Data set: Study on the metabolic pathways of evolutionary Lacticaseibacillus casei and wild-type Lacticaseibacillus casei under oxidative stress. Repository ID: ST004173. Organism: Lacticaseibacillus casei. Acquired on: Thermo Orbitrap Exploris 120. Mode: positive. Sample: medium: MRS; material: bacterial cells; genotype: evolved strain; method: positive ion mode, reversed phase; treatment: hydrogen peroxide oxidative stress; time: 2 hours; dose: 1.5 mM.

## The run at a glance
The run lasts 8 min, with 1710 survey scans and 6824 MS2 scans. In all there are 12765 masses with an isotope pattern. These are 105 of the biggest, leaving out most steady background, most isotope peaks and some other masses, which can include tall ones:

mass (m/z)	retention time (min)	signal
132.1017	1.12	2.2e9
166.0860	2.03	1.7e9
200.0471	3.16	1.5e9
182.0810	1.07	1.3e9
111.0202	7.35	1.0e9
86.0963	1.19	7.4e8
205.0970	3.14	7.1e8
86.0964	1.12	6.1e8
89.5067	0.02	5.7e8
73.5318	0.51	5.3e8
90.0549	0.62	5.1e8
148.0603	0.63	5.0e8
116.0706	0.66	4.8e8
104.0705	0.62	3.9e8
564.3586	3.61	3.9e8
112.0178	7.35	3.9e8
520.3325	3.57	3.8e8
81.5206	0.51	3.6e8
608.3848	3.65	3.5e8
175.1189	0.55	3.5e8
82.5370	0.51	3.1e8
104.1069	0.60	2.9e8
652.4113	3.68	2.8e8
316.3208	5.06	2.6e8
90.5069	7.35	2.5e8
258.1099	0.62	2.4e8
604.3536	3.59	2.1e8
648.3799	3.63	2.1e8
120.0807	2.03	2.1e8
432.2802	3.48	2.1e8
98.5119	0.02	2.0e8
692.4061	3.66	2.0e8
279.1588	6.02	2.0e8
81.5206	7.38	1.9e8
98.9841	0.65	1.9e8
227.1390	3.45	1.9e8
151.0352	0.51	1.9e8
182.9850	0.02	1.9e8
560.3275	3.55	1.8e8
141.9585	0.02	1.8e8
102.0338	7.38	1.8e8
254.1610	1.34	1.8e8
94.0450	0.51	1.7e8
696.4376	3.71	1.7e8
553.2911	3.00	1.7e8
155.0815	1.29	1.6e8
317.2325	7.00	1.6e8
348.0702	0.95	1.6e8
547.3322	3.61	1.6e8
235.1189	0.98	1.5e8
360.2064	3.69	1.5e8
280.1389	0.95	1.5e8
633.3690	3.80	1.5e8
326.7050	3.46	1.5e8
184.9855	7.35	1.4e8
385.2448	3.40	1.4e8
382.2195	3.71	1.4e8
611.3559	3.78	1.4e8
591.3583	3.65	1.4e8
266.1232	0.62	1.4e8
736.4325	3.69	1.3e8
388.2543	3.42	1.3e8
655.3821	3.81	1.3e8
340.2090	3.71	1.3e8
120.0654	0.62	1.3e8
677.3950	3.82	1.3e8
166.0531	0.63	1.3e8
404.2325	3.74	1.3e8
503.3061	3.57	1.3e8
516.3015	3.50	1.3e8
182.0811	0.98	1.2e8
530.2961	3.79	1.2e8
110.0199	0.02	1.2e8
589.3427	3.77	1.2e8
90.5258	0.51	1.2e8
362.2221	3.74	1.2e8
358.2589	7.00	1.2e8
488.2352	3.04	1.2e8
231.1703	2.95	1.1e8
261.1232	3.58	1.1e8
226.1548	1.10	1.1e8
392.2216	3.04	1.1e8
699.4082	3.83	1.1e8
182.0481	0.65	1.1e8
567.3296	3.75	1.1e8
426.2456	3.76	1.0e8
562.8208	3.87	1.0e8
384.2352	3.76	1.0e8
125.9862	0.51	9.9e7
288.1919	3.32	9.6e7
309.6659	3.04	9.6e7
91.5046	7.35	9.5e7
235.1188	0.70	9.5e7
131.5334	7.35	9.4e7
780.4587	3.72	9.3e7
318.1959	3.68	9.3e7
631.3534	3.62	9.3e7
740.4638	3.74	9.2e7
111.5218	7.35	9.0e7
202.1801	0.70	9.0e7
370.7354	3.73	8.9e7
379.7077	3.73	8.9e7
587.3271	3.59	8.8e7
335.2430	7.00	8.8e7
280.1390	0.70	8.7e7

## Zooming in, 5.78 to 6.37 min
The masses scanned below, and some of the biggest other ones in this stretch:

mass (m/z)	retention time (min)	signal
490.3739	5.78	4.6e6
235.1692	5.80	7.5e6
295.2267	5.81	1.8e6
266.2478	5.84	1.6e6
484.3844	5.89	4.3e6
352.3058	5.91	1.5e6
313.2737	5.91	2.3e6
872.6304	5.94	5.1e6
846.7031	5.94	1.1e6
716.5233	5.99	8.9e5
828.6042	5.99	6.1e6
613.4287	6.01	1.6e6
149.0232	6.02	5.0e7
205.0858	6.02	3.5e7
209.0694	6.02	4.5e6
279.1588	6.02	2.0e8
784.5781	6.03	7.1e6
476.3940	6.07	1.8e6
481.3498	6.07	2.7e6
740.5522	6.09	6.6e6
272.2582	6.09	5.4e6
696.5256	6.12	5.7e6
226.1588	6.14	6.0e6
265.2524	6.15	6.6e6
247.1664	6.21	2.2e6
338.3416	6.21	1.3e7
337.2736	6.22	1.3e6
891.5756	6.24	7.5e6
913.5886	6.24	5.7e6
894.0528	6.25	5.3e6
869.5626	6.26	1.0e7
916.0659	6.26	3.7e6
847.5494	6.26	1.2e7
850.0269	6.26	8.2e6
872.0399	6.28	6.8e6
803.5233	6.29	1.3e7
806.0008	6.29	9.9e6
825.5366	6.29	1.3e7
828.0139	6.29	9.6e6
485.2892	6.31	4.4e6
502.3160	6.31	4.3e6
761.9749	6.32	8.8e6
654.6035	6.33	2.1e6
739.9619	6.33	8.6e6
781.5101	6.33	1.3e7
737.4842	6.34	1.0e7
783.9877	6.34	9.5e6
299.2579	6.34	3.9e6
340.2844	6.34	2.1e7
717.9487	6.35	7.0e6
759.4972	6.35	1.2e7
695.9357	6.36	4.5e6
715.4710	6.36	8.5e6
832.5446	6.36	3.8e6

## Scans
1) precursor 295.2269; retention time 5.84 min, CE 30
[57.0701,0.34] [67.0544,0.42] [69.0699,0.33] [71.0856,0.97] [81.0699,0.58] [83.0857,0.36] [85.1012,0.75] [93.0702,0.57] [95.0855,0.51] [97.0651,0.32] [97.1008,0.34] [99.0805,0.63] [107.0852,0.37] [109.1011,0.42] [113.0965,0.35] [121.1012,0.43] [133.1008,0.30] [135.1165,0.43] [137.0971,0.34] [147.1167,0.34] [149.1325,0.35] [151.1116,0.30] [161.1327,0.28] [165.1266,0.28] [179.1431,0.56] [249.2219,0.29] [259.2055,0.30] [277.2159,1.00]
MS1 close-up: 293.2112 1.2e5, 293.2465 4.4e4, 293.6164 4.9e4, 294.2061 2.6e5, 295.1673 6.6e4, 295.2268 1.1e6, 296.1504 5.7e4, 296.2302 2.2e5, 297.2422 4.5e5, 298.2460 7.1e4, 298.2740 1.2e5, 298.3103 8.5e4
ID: Ion C18H31O3+, likely [M+H]+ of C18H30O3; structure open. Confidence 0.92.
Annotated peaks: m/z 57.0701 C4H9+; m/z 67.0544 C5H7+; m/z 69.0699 C5H9+; m/z 71.0856 C5H11+; m/z 81.0699 C6H9+; m/z 83.0857 C6H11+; m/z 85.1012 C6H13+; m/z 93.0702 C7H9+; m/z 95.0855 C7H11+; m/z 97.0651 C6H9O+ loss of C12H22O2; m/z 97.1008 C7H13+ loss of C11H18O3; m/z 99.0805 C6H11O+ loss of C12H20O2; m/z 107.0852 C8H11+ loss of C10H20O3; m/z 109.1011 C8H13+ loss of C10H18O3; m/z 113.0965 C7H13O+ loss of C11H18O2; m/z 121.1012 C9H13+ loss of C9H18O3; m/z 133.1008 C10H13+ loss of C8H18O3; m/z 135.1165 C10H15+ loss of C8H16O3; m/z 147.1167 C11H15+ loss of C7H16O3; m/z 149.1325 C11H17+ loss of C7H14O3; m/z 151.1116 C10H15O+ loss of C8H16O2; m/z 161.1327 C12H17+ loss of C6H14O3; m/z 165.1266 C11H17O+ loss of C7H14O2; m/z 179.1431 C12H19O+ loss of C6H12O2; m/z 249.2219 C17H29O+ loss of CH2O2; m/z 259.2055 C18H27O+ loss of 2 H2O; m/z 277.2159 C18H29O2+ loss of H2O

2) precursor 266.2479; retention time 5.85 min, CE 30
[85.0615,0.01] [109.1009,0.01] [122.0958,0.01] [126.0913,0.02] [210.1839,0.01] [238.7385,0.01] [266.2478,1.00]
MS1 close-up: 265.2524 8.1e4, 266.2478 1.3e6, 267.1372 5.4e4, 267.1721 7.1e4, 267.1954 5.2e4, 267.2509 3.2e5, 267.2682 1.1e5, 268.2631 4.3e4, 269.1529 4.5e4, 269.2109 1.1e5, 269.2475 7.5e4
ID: Best ion formula, uncertain: C17H32NO+. Confidence 0.71.
Annotated peaks: m/z 109.1009 C8H13+ loss of C9H19NO; m/z 122.0958 C8H12N+ loss of C9H20O; m/z 126.0913 C7H12NO+ loss of C10H20; m/z 266.2478 C17H32NO+ precursor

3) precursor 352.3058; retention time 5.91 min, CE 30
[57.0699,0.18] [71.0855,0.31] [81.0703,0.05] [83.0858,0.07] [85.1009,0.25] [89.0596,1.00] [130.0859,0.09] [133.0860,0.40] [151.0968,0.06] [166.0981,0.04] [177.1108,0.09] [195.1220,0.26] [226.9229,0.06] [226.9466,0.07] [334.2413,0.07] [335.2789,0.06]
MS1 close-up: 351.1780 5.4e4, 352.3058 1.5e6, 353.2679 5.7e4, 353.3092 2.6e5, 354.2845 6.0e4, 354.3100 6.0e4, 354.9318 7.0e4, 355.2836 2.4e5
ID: Tentatively 2-[2-[2-(2-decoxyethoxy)ethoxy]ethoxy]ethanol, CCCCCCCCCCOCCOCCOCCOCCO or a related isomer (C18H38O5, [M+NH4]+). Confidence 0.57. Class: Organooxygen compounds.
Annotated peaks: m/z 57.0699 C4H9+; m/z 71.0855 C5H11+; m/z 81.0703 C6H9+; m/z 83.0858 C6H11+; m/z 85.1009 C6H13+; m/z 151.0968 C6H15O4+; m/z 195.1220 C8H19O5+ loss of C10H23N; m/z 335.2789 C18H39O5+ loss of NH3

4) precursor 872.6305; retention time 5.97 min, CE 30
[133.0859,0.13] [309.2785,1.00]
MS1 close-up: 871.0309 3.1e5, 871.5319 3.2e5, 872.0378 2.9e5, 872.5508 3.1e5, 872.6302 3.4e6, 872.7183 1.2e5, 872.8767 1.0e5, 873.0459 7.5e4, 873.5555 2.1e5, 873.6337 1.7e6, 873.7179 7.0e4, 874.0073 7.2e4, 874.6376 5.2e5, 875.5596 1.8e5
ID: Ion C44H90NO15+, likely [M+NH4]+ of C44H86O15; structure open. Confidence 0.91.
Chance of each structure for C44H86O15 [M+NH4]+: CCCCCCCCC=CCCCCCCCC(=O)OCCOCCOCCOCCOCCOCCOCCOCCOCCOCCOCCOCCOCCO (in silico) 20%; other 80%
Annotated peaks: m/z 133.0859 C6H13O3+; m/z 309.2785 C20H37O2+

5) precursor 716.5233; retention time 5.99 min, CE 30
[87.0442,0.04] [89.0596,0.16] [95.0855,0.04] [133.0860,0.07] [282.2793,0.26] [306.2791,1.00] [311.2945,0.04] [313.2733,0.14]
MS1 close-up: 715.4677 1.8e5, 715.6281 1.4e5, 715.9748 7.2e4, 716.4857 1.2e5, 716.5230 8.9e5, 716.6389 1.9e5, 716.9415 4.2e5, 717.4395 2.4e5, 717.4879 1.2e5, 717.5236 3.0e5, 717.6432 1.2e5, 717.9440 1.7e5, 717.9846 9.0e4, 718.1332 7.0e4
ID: Tentatively LNAPE 16:0/N-18:2, CCCCCC=CCC=CCCCCCCCC(=O)NCCOP(=O)(O)OCC(O)COC(=O)CCCCCCCCCCCCCCC or a related isomer (C39H74NO8P, [M+H]+). Confidence 0.58. Class: Glycerophospholipids.
Annotated peaks: m/z 87.0442 C4H7O2+; m/z 95.0855 C7H11+; m/z 282.2793 C18H36NO+; m/z 306.2791 C20H36NO+; m/z 311.2945 C20H39O2+; m/z 313.2733 C19H37O3+

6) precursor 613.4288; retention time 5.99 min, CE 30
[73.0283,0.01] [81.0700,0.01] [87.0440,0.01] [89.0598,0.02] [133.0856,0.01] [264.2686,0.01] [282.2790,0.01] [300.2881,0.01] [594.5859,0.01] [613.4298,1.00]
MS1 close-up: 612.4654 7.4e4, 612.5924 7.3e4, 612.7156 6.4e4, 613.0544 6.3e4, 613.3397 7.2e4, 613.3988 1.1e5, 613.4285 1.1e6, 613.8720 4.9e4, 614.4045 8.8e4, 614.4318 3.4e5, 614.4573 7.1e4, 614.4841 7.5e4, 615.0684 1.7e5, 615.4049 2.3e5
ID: Ion C32H62NaO9+, likely [M+Na]+ of C32H62O9; structure open. This ion alone may not settle the call. Confidence 0.86.
Annotated peaks: m/z 73.0283 C3H5O2+; m/z 81.0700 C6H9+; m/z 87.0440 C4H7O2+; m/z 613.4298 C32H62NaO9+ precursor

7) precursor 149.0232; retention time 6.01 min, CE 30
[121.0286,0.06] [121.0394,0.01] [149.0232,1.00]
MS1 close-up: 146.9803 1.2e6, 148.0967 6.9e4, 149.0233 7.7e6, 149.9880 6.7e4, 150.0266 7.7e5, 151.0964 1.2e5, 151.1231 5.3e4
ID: Ion formula C8H5O3+; adduct and structure open. Confidence 1.00.
Annotated peaks: m/z 121.0286 C7H5O2+ loss of CO; m/z 149.0232 C8H5O3+ precursor

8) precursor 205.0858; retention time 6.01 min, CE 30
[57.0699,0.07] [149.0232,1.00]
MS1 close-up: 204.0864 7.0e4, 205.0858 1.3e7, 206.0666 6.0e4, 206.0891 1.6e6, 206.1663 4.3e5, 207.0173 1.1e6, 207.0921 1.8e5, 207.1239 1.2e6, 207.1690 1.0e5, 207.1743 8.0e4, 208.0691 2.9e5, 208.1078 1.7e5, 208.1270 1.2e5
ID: Ion formula C12H13O3+; adduct and structure open. Confidence 1.00.
Annotated peaks: m/z 57.0699 C4H9+ loss of C8H4O3; m/z 149.0232 C8H5O3+ loss of C4H8

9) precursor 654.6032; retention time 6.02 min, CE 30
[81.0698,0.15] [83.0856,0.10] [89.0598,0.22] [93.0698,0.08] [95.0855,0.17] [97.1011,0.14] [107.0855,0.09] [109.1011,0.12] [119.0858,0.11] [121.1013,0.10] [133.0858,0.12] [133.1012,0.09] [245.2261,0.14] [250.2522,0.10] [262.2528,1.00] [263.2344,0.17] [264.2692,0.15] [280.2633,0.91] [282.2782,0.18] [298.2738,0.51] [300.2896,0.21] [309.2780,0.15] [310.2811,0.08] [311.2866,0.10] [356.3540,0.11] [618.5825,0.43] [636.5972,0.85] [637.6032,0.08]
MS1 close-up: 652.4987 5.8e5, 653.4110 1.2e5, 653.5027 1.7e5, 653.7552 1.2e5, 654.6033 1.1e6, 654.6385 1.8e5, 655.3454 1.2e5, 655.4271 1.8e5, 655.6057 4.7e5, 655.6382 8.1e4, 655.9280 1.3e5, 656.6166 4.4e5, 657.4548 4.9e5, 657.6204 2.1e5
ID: Ion C40H80NO5+, likely [M+H]+ of C40H79NO5; structure open. Confidence 0.94. Class: Sphingolipids.
Annotated peaks: m/z 81.0698 C6H9+; m/z 83.0856 C6H11+; m/z 93.0698 C7H9+; m/z 95.0855 C7H11+; m/z 97.1011 C7H13+; m/z 107.0855 C8H11+; m/z 109.1011 C8H13+; m/z 119.0858 C9H11+; m/z 121.1013 C9H13+; m/z 133.1012 C10H13+; m/z 245.2261 C18H29+; m/z 250.2522 C17H32N+; m/z 262.2528 C18H32N+; m/z 264.2692 C18H34N+; m/z 280.2633 C18H34NO+; m/z 282.2782 C18H36NO+; m/z 298.2738 C18H36NO2+; m/z 300.2896 C18H38NO2+; m/z 309.2780 C20H37O2+; m/z 618.5825 C40H76NO3+ loss of 2 H2O

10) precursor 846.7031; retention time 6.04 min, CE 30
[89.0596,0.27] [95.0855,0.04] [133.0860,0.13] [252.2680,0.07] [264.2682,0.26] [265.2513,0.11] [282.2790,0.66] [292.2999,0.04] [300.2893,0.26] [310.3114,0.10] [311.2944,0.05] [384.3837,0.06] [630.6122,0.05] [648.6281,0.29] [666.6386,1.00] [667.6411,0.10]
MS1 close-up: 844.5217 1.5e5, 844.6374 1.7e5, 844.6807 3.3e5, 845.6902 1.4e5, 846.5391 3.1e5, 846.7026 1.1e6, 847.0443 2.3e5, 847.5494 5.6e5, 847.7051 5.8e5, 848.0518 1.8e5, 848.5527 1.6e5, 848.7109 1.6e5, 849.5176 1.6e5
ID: Ion C48H96NO10+, likely [M+H]+ of C48H95NO10; structure open. Confidence 0.97. Class: Sphingolipids.
Annotated peaks: m/z 95.0855 C7H11+; m/z 252.2680 C17H34N+; m/z 264.2682 C18H34N+; m/z 282.2790 C18H36NO+; m/z 292.2999 C20H38N+; m/z 300.2893 C18H38NO2+; m/z 311.2944 C20H39O2+; m/z 384.3837 C24H50NO2+; m/z 648.6281 C42H82NO3+ loss of C6H14O7; m/z 666.6386 C42H84NO4+ loss of C6H12O6

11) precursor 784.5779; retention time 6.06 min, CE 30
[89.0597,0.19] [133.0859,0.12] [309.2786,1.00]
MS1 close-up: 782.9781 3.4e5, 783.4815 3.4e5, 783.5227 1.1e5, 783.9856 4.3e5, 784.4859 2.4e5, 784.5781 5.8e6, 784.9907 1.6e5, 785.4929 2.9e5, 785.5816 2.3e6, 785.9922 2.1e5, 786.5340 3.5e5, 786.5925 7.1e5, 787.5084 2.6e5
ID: Ion C40H82NO13+, likely [M+NH4]+ of C40H78O13; structure open. Confidence 0.98.
Chance of each structure for C40H78O13 [M+NH4]+: CCCCCCCCC=CCCCCCCCC(=O)OCCOCCOCCOCCOCCOCCOCCOCCOCCOCCOCCO (in silico) 20%; other 80%
Annotated peaks: m/z 89.0597 C4H9O2+; m/z 133.0859 C6H13O3+; m/z 309.2786 C20H37O2+

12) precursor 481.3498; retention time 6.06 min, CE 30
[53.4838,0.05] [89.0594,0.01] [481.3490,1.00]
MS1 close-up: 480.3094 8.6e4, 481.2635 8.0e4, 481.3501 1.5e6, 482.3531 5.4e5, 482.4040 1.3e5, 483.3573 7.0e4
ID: Ion formula C26H50NaO6+; adduct and structure open. This ion alone may not settle the call.

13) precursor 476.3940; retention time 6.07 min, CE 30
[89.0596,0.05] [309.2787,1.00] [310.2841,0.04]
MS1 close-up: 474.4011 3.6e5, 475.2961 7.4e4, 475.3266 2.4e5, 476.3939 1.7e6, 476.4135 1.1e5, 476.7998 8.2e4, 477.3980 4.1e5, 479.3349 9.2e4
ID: Ion formula C26H54NO6+; adduct and structure open. Some main peaks are unassigned, so the spectrum may be mixed.

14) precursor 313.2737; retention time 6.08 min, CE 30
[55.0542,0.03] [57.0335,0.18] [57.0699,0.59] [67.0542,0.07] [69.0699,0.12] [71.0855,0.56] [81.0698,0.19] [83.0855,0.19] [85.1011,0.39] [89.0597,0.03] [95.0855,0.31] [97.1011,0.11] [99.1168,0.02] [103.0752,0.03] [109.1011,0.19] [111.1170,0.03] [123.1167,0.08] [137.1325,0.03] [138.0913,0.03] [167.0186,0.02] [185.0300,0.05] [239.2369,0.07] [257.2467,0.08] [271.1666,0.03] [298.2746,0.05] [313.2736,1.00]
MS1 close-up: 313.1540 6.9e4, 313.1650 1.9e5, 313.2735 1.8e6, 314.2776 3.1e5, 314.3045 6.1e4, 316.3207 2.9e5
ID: Ion formula C19H37O3+; adduct and structure open. Confidence 1.00. Class: Glycerolipids.
Annotated peaks: m/z 55.0542 C4H7+; m/z 57.0335 C3H5O+; m/z 57.0699 C4H9+; m/z 67.0542 C5H7+; m/z 69.0699 C5H9+; m/z 71.0855 C5H11+; m/z 81.0698 C6H9+; m/z 83.0855 C6H11+; m/z 85.1011 C6H13+; m/z 95.0855 C7H11+; m/z 97.1011 C7H13+; m/z 99.1168 C7H15+; m/z 103.0752 C5H11O2+; m/z 109.1011 C8H13+; m/z 111.1170 C8H15+; m/z 123.1167 C9H15+ loss of C10H22O3; m/z 137.1325 C10H17+ loss of C9H20O3; m/z 239.2369 C16H31O+ loss of C3H6O2; m/z 257.2467 C16H33O2+ loss of C3H4O; m/z 313.2736 C19H37O3+ precursor

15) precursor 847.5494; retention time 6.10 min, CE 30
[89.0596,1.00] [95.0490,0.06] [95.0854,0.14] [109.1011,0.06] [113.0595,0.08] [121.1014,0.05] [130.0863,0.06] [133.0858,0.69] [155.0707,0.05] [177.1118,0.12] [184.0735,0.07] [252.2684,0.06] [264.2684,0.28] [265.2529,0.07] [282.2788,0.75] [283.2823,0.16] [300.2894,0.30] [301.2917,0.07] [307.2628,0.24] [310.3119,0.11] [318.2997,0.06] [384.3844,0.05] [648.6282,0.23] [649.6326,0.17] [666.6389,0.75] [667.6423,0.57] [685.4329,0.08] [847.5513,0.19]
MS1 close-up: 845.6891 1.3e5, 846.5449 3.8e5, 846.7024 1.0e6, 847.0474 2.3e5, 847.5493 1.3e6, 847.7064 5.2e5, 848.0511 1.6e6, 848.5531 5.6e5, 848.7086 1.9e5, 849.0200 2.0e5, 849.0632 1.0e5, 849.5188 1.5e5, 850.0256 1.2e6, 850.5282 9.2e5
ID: Low-mass fragments fit 133.0858 C6H13O3+, 130.0863 C6H12NO2+, 121.1014 C9H13+, 113.0595 C6H9O2+, 109.1011 C8H13+, 95.0854 C7H11+, 95.0490 C6H7O+, 89.0596 C4H9O2+. Formula: undetermined. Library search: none. The spectrum may be mixed.

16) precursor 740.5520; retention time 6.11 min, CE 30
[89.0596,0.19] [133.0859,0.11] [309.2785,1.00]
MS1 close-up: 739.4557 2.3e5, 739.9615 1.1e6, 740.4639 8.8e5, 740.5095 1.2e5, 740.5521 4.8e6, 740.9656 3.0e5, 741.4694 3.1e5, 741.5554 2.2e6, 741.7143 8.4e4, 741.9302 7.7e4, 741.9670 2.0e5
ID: Ion C38H78NO12+, likely [M+NH4]+ of C38H74O12; structure open. Confidence 1.00. Class: Fatty Acyls.
Chance of each structure for C38H74O12 [M+NH4]+: CCCCCCCCC=CCCCCCCCC(=O)OCCOCCOCCOCCOCCOCCOCCOCCOCCOCCO (in silico) 22%; other 78%
Annotated peaks: m/z 89.0596 C4H9O2+; m/z 133.0859 C6H13O3+; m/z 309.2785 C20H37O2+

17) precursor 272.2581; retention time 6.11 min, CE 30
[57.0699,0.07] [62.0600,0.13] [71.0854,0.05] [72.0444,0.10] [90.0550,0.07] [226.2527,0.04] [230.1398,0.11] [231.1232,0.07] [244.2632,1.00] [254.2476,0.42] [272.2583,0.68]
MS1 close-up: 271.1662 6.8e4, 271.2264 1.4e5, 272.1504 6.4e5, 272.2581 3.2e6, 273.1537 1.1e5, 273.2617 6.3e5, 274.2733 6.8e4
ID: Ion C16H34NO2+, likely [M+H]+ of C16H33NO2; structure open. Confidence 0.85.
Annotated peaks: m/z 57.0699 C4H9+; m/z 62.0600 C2H8NO+; m/z 71.0854 C5H11+; m/z 72.0444 C3H6NO+; m/z 90.0550 C3H8NO2+ loss of C13H26; m/z 226.2527 C15H32N+ loss of CH2O2; m/z 244.2632 C15H34NO+ loss of CO; m/z 254.2476 C16H32NO+ loss of H2O; m/z 272.2583 C16H34NO2+ precursor

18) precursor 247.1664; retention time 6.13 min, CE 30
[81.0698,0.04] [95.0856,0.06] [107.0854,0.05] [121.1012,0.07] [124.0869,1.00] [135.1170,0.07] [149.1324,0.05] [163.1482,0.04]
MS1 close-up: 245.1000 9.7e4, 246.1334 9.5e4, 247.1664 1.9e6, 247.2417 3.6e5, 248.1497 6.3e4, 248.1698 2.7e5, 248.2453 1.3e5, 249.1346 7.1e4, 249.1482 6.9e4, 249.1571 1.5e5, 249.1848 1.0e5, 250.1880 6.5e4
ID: Ion formula C12H19N6+; adduct and structure open. Confidence 0.98.
Annotated peaks: m/z 81.0698 C6H9+ loss of C6H10N6; m/z 95.0856 C7H11+ loss of C5H8N6; m/z 107.0854 C8H11+ loss of C4H8N6; m/z 124.0869 C6H10N3+ loss of C6H9N3

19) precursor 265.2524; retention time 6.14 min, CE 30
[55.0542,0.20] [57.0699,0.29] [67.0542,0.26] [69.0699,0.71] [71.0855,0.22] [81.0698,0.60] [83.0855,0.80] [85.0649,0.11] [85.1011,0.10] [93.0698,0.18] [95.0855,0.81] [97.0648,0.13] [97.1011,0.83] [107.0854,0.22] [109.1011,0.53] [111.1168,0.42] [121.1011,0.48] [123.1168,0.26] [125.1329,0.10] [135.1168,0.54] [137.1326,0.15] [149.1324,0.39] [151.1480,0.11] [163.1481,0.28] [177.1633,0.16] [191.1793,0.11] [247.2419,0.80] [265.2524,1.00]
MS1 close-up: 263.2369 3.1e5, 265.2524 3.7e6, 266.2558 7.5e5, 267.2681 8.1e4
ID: FA 18:1, C18H34O2, [M+H-H2O]+ (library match). The chain is known only by its carbons and double bonds.
Annotated peaks: m/z 55.0542 C4H7+; m/z 57.0699 C4H9+; m/z 67.0542 C5H7+ loss of C13H26O; m/z 69.0699 C5H9+ loss of C13H24O; m/z 71.0855 C5H11+ loss of C13H22O; m/z 81.0698 C6H9+ loss of C12H24O; m/z 83.0855 C6H11+ loss of C12H22O; m/z 85.0649 C5H9O+ loss of C13H24; m/z 85.1011 C6H13+ loss of C12H20O; m/z 93.0698 C7H9+ loss of C11H24O; m/z 95.0855 C7H11+ loss of C11H22O; m/z 97.0648 C6H9O+ loss of C12H24; m/z 97.1011 C7H13+ loss of C11H20O; m/z 107.0854 C8H11+ loss of C10H22O; m/z 109.1011 C8H13+ loss of C10H20O; m/z 111.1168 C8H15+ loss of C10H18O; m/z 121.1011 C9H13+ loss of C9H20O; m/z 123.1168 C9H15+ loss of C9H18O; m/z 125.1329 C9H17+ loss of C9H16O; m/z 135.1168 C10H15+ loss of C8H18O; m/z 137.1326 C10H17+ loss of C8H16O; m/z 149.1324 C11H17+ loss of C7H16O; m/z 151.1480 C11H19+ loss of C7H14O; m/z 163.1481 C12H19+ loss of C6H14O; m/z 177.1633 C13H21+ loss of C5H12O; m/z 191.1793 C14H23+ loss of C4H10O; m/z 247.2419 C18H31+ loss of H2O; m/z 265.2524 C18H33O+ precursor

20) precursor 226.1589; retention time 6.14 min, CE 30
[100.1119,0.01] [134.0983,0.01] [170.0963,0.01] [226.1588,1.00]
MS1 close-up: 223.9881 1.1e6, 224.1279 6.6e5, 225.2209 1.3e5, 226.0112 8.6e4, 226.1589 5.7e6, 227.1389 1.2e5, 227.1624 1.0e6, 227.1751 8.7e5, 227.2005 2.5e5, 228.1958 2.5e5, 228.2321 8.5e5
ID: Ion formula C16H20N+; adduct and structure open. Confidence 0.99.
Annotated peaks: m/z 100.1119 C6H14N+ loss of C10H6; m/z 170.0963 C12H12N+ loss of C4H8; m/z 226.1588 C16H20N+ precursor

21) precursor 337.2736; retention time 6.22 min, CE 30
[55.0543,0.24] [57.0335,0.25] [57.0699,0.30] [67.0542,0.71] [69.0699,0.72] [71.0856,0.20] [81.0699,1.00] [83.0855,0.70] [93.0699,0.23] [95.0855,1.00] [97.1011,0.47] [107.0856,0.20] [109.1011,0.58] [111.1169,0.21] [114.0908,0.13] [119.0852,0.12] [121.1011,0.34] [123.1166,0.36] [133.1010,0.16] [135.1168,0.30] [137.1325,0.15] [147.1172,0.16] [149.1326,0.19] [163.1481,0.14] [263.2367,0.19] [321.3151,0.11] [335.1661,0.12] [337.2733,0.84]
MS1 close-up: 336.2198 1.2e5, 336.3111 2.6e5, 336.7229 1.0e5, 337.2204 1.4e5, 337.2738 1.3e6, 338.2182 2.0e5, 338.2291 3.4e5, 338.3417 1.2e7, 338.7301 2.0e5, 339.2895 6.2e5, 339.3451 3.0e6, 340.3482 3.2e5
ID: A weak lead: MG 18:2, C21H38O4, [M+H-H2O]+. Confidence 0.69.
Annotated peaks: m/z 55.0543 C4H7+; m/z 57.0335 C3H5O+; m/z 57.0699 C4H9+; m/z 67.0542 C5H7+; m/z 69.0699 C5H9+; m/z 71.0856 C5H11+; m/z 81.0699 C6H9+; m/z 83.0855 C6H11+; m/z 93.0699 C7H9+; m/z 95.0855 C7H11+; m/z 97.1011 C7H13+; m/z 107.0856 C8H11+; m/z 109.1011 C8H13+; m/z 111.1169 C8H15+; m/z 119.0852 C9H11+; m/z 121.1011 C9H13+; m/z 123.1166 C9H15+; m/z 133.1010 C10H13+; m/z 135.1168 C10H15+; m/z 137.1325 C10H17+; m/z 147.1172 C11H15+ loss of C10H22O3; m/z 149.1326 C11H17+ loss of C10H20O3; m/z 163.1481 C12H19+ loss of C9H18O3; m/z 263.2367 C18H31O+ loss of C3H6O2; m/z 337.2733 C21H37O3+ precursor

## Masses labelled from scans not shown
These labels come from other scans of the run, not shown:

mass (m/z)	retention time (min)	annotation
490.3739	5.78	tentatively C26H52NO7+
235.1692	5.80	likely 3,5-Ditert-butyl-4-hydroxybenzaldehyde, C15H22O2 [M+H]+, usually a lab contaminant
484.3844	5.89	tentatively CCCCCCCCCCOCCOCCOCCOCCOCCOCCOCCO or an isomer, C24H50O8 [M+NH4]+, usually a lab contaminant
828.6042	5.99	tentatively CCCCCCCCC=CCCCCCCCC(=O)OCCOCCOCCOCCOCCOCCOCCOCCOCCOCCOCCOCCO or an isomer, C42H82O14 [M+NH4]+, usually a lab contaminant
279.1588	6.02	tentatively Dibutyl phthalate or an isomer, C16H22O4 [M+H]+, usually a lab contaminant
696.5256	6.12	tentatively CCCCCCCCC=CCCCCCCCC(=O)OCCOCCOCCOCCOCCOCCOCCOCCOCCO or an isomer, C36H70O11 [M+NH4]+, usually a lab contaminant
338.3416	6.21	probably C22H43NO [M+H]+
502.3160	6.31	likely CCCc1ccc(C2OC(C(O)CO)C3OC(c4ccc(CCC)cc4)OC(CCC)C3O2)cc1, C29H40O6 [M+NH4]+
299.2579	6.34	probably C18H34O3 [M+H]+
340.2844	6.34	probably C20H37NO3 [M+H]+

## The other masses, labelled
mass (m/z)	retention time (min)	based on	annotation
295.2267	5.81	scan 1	probably C18H30O3 [M+H]+
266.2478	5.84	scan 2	tentatively C17H32NO+
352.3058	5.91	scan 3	tentatively 2-[2-[2-(2-decoxyethoxy)ethoxy]ethoxy]ethanol or an isomer, C18H38O5 [M+NH4]+, usually a lab contaminant
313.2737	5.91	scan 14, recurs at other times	C19H37O3+ (perhaps background, or a peak's tail)
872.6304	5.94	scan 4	probably C44H86O15 [M+NH4]+
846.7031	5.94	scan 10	probably C48H95NO10 [M+H]+
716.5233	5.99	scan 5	tentatively LNAPE 16:0/N-18:2 or an isomer, C39H74NO8P [M+H]+
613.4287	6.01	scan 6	probably C32H62O9 [M+Na]+
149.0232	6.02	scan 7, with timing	C8H5O3+, probably an in-source fragment of the molecule that gives 205.0858 (C12H13O3+)
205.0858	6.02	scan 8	C12H13O3+
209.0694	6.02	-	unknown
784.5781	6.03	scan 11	probably C40H78O13 [M+NH4]+
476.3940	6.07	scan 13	probably C26H54NO6+ (the spectrum may be mixed)
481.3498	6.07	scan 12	probably C26H50NaO6+
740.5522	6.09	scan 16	probably C38H74O12 [M+NH4]+
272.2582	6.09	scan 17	probably C16H33NO2 [M+H]+
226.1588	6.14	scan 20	C16H20N+
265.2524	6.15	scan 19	putatively FA 18:1, C18H34O2 [M+H-H2O]+
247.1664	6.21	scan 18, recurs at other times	C12H19N6+ (perhaps background, or a peak's tail)
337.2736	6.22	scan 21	tentatively MG 18:2, C21H38O4 [M+H-H2O]+
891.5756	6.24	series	probably an ethoxylated polymer, in a series with steps of C2H4O
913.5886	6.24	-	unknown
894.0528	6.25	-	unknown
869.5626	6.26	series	probably an ethoxylated polymer, in a series with steps of C2H4O
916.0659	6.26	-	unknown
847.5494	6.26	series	probably an ethoxylated polymer, in a series with steps of C2H4O
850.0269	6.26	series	probably an ethoxylated polymer, in a series with steps of C2H4O
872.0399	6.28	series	probably an ethoxylated polymer, in a series with steps of C2H4O
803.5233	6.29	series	probably an ethoxylated polymer, in a series with steps of C2H4O
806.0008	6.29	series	probably an ethoxylated polymer, in a series with steps of C2H4O
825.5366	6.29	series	probably an ethoxylated polymer, in a series with steps of C2H4O
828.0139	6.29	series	probably an ethoxylated polymer, in a series with steps of C2H4O
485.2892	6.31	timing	probably [M+H]+ of the molecule that gives 502.3160 (C29H40O6)
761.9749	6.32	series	probably an ethoxylated polymer, in a series with steps of C2H4O
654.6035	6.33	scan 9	probably C40H79NO5 [M+H]+
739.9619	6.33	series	probably an ethoxylated polymer, in a series with steps of C2H4O
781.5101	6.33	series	probably an ethoxylated polymer, in a series with steps of C2H4O
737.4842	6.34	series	probably an ethoxylated polymer, in a series with steps of C2H4O
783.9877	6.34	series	probably an ethoxylated polymer, in a series with steps of C2H4O
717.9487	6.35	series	probably an ethoxylated polymer, in a series with steps of C2H4O
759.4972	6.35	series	probably an ethoxylated polymer, in a series with steps of C2H4O
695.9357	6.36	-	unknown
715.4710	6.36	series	probably an ethoxylated polymer, in a series with steps of C2H4O
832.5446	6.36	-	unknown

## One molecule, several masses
- At 6.31 min, 2 masses probably come from one molecule, likely CCCc1ccc(C2OC(C(O)CO)C3OC(c4ccc(CCC)cc4)OC(CCC)C3O2)cc1 (C29H40O6): 502.3160 [M+NH4]+ and 485.2892 [M+H]+.